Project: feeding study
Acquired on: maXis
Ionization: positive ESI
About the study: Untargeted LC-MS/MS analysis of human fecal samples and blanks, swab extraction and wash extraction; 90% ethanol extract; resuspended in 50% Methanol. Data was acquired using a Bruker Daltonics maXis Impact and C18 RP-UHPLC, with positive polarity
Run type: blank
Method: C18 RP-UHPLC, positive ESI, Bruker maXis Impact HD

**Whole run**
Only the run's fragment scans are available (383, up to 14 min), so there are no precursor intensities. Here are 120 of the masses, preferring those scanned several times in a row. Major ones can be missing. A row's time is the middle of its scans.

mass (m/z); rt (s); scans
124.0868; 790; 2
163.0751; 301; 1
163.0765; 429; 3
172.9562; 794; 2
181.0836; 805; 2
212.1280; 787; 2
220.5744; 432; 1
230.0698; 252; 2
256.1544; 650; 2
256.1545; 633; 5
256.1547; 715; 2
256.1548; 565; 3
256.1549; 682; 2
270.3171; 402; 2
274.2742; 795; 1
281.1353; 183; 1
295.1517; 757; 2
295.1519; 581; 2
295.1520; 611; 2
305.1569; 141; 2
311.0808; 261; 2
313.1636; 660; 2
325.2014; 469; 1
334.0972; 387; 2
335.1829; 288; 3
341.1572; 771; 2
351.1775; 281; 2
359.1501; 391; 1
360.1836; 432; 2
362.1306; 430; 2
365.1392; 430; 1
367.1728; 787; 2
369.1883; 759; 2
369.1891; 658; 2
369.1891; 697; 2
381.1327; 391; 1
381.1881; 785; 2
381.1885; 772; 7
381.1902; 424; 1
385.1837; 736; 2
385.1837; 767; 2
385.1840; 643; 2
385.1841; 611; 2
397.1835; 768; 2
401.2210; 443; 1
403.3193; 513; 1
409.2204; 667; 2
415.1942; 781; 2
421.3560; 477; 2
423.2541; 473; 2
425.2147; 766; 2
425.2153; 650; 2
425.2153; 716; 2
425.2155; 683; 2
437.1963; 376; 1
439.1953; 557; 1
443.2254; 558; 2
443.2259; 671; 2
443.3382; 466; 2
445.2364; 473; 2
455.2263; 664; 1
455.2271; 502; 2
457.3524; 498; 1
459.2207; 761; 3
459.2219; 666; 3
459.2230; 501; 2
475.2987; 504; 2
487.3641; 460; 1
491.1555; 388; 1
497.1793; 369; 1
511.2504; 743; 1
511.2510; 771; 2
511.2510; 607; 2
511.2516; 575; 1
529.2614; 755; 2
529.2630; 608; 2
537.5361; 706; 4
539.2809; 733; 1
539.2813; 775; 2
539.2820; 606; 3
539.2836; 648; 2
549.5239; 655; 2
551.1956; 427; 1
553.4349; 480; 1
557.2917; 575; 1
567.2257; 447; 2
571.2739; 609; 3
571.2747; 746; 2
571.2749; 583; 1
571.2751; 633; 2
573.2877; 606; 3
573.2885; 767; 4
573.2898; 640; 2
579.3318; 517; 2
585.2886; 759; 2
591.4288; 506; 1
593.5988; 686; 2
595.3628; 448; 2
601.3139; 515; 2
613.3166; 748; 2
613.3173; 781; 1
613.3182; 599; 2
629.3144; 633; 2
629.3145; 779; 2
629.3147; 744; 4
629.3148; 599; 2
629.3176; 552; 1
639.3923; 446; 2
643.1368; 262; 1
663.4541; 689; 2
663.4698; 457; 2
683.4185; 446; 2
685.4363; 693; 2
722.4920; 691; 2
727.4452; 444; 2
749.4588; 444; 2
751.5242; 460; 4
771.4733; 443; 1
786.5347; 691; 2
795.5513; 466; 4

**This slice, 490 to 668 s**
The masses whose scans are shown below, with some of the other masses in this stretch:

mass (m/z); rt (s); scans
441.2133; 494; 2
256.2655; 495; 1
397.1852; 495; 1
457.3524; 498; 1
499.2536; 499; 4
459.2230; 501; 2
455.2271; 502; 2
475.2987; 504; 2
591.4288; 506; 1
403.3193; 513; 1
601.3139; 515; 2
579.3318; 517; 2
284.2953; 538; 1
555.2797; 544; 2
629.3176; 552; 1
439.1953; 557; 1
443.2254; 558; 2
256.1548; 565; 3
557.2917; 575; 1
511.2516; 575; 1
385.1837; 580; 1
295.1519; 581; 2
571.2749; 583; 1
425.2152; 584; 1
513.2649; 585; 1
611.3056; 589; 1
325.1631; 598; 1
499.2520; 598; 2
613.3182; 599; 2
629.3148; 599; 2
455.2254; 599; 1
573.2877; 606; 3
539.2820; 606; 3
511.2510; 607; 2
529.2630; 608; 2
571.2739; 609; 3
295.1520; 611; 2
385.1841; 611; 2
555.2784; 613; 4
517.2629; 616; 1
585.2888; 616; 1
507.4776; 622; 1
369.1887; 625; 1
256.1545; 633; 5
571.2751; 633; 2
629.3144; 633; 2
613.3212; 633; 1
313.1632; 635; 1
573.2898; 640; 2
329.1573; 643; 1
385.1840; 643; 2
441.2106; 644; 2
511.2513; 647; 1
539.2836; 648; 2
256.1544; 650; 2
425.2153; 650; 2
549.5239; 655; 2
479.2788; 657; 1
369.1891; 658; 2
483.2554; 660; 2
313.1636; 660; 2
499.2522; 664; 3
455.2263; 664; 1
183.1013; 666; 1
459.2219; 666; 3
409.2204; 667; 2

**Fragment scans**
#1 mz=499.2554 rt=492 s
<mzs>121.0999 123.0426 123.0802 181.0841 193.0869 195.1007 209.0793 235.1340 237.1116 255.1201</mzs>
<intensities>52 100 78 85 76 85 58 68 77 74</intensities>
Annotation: Ion formula probably C23H40NaO10+.

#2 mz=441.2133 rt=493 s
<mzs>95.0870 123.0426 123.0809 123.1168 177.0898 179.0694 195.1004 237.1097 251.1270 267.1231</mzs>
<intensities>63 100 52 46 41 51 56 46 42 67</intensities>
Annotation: Ion formula probably C20H34NaO9+. A better scan would help confirm this.
Peak formulas, by exact mass:
m/z 95.0870 C7H11+
m/z 123.1168 C9H15+

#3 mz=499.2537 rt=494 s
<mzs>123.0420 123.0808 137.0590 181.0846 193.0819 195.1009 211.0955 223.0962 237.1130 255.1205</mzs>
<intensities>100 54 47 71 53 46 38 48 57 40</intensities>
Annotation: No confident formula. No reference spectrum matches.

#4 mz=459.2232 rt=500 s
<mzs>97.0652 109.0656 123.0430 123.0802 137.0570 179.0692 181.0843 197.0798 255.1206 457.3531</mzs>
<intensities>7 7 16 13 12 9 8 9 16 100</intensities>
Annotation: Likely magnesium adduct ion: MgC16H38N3O8Cl+. A better scan would help confirm this.

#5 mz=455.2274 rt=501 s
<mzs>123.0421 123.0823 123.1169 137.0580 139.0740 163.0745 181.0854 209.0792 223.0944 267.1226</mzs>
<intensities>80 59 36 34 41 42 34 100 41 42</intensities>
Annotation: Ion C21H36NaO9+, likely [M+Na]+ of C21H36O9; structure open. A better scan would help confirm this.
Peak formulas, by exact mass:
m/z 123.1169 C9H15+

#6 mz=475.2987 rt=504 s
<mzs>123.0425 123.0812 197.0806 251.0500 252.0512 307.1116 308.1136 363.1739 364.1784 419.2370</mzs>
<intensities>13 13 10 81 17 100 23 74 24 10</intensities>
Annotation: Tentatively bis(2,4-ditert-butylphenyl) hydrogen phosphate, CC(C)(C)c1ccc(OP(=O)(O)Oc2ccc(C(C)(C)C)cc2C(C)(C)C)c(C(C)(C)C)c1 (C28H43O4P, [M+H]+). Likely class: Organic phosphoric acids and derivatives.
Peak formulas, by exact mass:
m/z 307.1116 C16H20O4P+
m/z 363.1739 C20H28O4P+
m/z 419.2370 C24H36O4P+
Chance of each structure for C28H43O4P [M+H]+:
66% bis(2,4-ditert-butylphenyl) hydrogen phosphate, CC(C)(C)c1ccc(OP(=O)(O)Oc2ccc(C(C)(C)C)cc2C(C)(C)C)c(C(C)(C)C)c1
34% something else

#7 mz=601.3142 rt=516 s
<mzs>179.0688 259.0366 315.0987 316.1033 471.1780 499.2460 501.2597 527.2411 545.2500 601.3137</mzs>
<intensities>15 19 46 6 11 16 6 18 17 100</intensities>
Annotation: Ion C28H51NaO10P+, likely [M+Na]+ of C28H51O10P; structure open. A better scan would help confirm this.
Peak formulas, by exact mass:
m/z 471.1780 C20H33NaO9P+
m/z 527.2411 C24H41NaO9P+
m/z 545.2500 C24H43NaO10P+
m/z 601.3137 C28H51NaO10P+ (precursor)

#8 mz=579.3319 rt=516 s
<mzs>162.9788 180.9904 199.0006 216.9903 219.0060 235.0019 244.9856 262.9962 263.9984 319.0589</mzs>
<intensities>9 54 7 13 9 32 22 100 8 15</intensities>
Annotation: Appears at about the same time as scan 7, and the two masses fit one molecule, C28H51O10P, as [M+Na]+ there and [M+H]+ here. The ion is then C28H52O10P+.
Peak formulas, by exact mass:
m/z 162.9788 C4H4O5P+
m/z 180.9904 C4H6O6P+
m/z 216.9903 C7H6O6P+
m/z 244.9856 C8H6O7P+

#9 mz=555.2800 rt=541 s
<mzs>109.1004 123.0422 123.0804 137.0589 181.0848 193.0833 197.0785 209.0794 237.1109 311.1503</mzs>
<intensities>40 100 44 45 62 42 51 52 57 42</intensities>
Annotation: No confident formula. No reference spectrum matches.

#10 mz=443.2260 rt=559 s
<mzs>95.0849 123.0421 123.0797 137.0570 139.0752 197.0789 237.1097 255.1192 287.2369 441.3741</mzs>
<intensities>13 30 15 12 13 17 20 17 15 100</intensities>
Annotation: Ion formula probably C20H36NaO9+. A better scan would help confirm this.
Peak formulas, by exact mass:
m/z 95.0849 C7H11+
m/z 139.0752 C8H11O2+
m/z 287.2369 C18H32NaO+

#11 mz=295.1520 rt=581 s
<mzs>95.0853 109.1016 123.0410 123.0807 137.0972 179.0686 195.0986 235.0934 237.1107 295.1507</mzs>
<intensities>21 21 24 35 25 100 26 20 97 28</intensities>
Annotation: Ion formula probably C16H23O5+. The call may need more than this one scan.
Peak formulas, by exact mass:
m/z 95.0853 C7H11+
m/z 109.1016 C8H13+

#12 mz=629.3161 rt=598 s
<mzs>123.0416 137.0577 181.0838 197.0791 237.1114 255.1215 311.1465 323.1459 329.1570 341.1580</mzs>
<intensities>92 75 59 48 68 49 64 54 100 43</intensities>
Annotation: Tentative formulas, best first: C29H50NaO13+, score 0.09. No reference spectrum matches.

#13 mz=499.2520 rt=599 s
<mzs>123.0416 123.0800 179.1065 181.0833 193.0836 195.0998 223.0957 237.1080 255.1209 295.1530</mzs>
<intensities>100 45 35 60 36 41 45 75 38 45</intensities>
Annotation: Tentative formulas, best first: C23H40NaO10+, score 0.12. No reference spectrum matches.

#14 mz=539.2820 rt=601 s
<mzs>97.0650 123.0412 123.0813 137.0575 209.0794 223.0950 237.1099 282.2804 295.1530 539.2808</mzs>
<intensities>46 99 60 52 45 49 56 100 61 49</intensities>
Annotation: Ion formula probably C26H44NaO10+. The call may need more than this one scan.
Peak formulas, by exact mass:
m/z 97.0650 C6H9O+
m/z 539.2808 C26H44NaO10+ (precursor)

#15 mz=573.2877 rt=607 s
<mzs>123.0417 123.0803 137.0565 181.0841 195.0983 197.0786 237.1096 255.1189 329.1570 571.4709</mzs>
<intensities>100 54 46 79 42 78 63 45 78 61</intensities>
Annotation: Tentative formulas, best first: C26H46NaO12+, score 0.10. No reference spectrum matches.

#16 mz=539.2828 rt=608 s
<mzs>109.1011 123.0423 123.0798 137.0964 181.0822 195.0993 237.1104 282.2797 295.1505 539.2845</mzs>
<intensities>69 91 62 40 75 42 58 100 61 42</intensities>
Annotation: No confident formula. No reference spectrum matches.

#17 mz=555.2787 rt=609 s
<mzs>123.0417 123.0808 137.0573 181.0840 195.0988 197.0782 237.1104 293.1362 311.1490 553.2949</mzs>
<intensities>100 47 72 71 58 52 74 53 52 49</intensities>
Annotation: Tentative formulas, best first: C26H44NaO11+, score 0.09. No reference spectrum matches.

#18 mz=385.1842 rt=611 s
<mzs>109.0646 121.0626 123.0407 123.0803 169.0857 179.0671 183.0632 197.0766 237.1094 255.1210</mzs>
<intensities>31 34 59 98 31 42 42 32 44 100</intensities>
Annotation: Tentative formulas, best first: C17H30NaO8+, score 0.14. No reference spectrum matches.

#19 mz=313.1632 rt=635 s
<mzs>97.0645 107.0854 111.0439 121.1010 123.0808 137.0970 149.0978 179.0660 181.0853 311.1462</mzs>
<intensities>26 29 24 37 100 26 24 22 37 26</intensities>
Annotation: Ion formula probably C14H26NaO6+. Another ion of the same compound would help confirm this.
Peak formulas, by exact mass:
m/z 97.0645 C6H9O+
m/z 107.0854 C8H11+
m/z 111.0439 C6H7O2+
m/z 121.1010 C9H13+
m/z 149.0978 C10H13O+

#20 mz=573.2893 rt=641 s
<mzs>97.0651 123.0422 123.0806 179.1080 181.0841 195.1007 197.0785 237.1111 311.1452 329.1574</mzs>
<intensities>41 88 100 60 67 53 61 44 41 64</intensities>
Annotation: Tentative formulas, best first: C26H46NaO12+, score 0.12. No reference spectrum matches.

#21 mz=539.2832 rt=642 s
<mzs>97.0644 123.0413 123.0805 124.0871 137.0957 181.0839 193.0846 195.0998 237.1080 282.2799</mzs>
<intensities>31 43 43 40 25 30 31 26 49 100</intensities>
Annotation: No confident formula. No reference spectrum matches.

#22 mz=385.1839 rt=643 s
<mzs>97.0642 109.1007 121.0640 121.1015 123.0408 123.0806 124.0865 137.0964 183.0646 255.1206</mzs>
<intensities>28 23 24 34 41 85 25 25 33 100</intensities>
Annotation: Low-mass fragments fit 121.1015 C9H13+. Tentative formulas, best first: C17H30NaO8+, score 0.09. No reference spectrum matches.

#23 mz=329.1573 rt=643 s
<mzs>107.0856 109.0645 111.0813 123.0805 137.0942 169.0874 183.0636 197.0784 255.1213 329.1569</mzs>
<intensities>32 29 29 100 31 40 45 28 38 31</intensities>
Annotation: No confident formula. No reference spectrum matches.

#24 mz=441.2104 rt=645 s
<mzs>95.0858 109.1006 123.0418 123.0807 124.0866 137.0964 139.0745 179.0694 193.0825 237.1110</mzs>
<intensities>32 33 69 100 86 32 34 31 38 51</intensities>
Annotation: Low-mass fragments fit 95.0858 C7H11+. Tentative formulas, best first: C20H34NaO9+, score 0.14. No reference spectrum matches.

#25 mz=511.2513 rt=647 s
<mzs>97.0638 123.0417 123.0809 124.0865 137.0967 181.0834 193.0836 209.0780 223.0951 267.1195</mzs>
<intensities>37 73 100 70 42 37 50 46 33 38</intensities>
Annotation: Tentative formulas, best first: C24H40NaO10+, score 0.11. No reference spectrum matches.

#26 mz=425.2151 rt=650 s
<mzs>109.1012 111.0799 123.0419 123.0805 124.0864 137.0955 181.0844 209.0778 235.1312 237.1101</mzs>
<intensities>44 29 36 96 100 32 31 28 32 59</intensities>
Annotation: Ion formula probably C20H34NaO8+. The call may need more than this one scan.
Peak formulas, by exact mass:
m/z 109.1012 C8H13+
m/z 111.0799 C7H11O+

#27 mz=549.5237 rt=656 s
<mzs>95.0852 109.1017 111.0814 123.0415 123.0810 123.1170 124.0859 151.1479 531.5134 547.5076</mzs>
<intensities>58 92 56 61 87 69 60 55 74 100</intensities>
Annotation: Losses from the precursor: H2O to 531.5134. Low-mass fragments fit 123.1170 C9H15+, 109.1017 C8H13+. No confident formula. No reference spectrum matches.

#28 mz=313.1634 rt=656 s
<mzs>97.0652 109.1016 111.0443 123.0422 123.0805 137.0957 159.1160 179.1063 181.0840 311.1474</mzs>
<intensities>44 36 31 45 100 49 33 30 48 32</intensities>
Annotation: Tentative formulas, best first: C16H25O6+, score 0.63. If right, neutral C16H24O6, [M+H]+. If C16H25O6+: assigned ions: 179.1063 C11H15O2+, 159.1160 C12H15+, 111.0443 C6H7O2+, 109.1016 C8H13+, 97.0652 C6H9O+. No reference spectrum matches.

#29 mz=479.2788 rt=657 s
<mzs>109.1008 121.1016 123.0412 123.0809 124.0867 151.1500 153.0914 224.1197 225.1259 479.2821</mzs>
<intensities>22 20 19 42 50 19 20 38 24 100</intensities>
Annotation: Low-mass fragments fit 121.1016 C9H13+. No confident formula. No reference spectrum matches.

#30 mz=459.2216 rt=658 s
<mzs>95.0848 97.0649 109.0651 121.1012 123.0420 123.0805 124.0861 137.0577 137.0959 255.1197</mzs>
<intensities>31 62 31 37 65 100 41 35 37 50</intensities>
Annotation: No confident formula. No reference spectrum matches.

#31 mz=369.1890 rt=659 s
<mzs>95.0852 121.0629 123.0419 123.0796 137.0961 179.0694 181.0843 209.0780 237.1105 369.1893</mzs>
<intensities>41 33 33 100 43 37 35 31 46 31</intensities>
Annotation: Tentative formulas, best first: C17H30NaO7+, score 0.15. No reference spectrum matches.

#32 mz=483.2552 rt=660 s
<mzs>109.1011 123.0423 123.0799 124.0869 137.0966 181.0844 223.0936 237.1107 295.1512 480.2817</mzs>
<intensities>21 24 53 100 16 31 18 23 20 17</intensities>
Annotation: Tentative formulas, best first: C23H40NaO9+, score 0.11; C20H39N2O11+, score 0.08. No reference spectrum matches.

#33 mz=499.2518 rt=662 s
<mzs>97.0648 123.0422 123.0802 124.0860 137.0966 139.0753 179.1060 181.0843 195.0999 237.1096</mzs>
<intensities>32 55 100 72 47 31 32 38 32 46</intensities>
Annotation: Ion formula probably C23H40NaO10+.
Peak formulas, by exact mass:
m/z 97.0648 C6H9O+
m/z 139.0753 C8H11O2+

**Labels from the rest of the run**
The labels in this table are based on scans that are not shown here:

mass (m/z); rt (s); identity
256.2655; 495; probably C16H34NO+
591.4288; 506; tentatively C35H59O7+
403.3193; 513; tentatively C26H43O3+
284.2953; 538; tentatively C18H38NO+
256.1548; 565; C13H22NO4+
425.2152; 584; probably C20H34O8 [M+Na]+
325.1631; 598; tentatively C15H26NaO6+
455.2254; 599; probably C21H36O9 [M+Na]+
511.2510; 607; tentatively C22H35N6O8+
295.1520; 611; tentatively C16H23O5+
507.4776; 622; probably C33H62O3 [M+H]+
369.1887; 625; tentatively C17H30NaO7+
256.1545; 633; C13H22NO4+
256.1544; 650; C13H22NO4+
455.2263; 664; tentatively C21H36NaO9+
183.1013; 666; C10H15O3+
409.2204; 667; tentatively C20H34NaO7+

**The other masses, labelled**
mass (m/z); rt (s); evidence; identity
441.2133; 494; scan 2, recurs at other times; tentatively C20H34NaO9+ (perhaps background, or a peak's tail)
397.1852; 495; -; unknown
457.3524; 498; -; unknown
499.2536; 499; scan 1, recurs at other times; tentatively C23H40NaO10+ (perhaps background, or a peak's tail)
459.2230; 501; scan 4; probably a magnesium adduct ion
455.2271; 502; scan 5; probably C21H36O9 [M+Na]+
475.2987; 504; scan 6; tentatively bis(2,4-ditert-butylphenyl) hydrogen phosphate, C28H43O4P [M+H]+, usually a lab contaminant
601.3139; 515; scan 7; probably C28H51O10P [M+Na]+
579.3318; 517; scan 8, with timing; probably [M+H]+ of the molecule that gives 601.3139 (C28H51O10P)
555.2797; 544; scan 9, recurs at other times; unknown (perhaps background, or a peak's tail)
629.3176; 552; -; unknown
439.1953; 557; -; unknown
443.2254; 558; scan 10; tentatively C20H36NaO9+
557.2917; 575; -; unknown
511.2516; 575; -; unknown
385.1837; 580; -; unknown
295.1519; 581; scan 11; tentatively C16H23O5+
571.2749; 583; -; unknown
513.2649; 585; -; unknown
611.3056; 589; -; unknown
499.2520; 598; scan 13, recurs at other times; unknown (perhaps background, or a peak's tail)
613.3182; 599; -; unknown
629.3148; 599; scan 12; unknown
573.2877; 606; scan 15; unknown
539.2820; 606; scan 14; tentatively C26H44NaO10+
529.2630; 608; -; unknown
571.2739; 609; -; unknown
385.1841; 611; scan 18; unknown
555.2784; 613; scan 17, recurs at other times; unknown (perhaps background, or a peak's tail)
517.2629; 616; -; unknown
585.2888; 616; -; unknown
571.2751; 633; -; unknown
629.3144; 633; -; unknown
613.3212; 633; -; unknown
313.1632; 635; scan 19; tentatively C14H26NaO6+
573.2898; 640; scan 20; unknown
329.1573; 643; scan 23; unknown
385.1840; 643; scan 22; unknown
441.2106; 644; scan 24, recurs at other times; unknown (perhaps background, or a peak's tail)
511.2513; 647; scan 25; unknown
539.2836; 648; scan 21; unknown
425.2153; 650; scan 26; tentatively C20H34NaO8+
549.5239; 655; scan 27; unknown
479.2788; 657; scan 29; unknown
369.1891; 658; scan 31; unknown
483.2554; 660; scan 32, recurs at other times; unknown (perhaps background, or a peak's tail)
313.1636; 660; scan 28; unknown
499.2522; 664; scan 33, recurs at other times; tentatively C23H40NaO10+ (perhaps background, or a peak's tail)
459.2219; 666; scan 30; unknown

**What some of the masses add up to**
- At 515 s, 2 masses probably come from one molecule, C28H51O10P: 601.3139 [M+Na]+ and 579.3318 [M+H]+.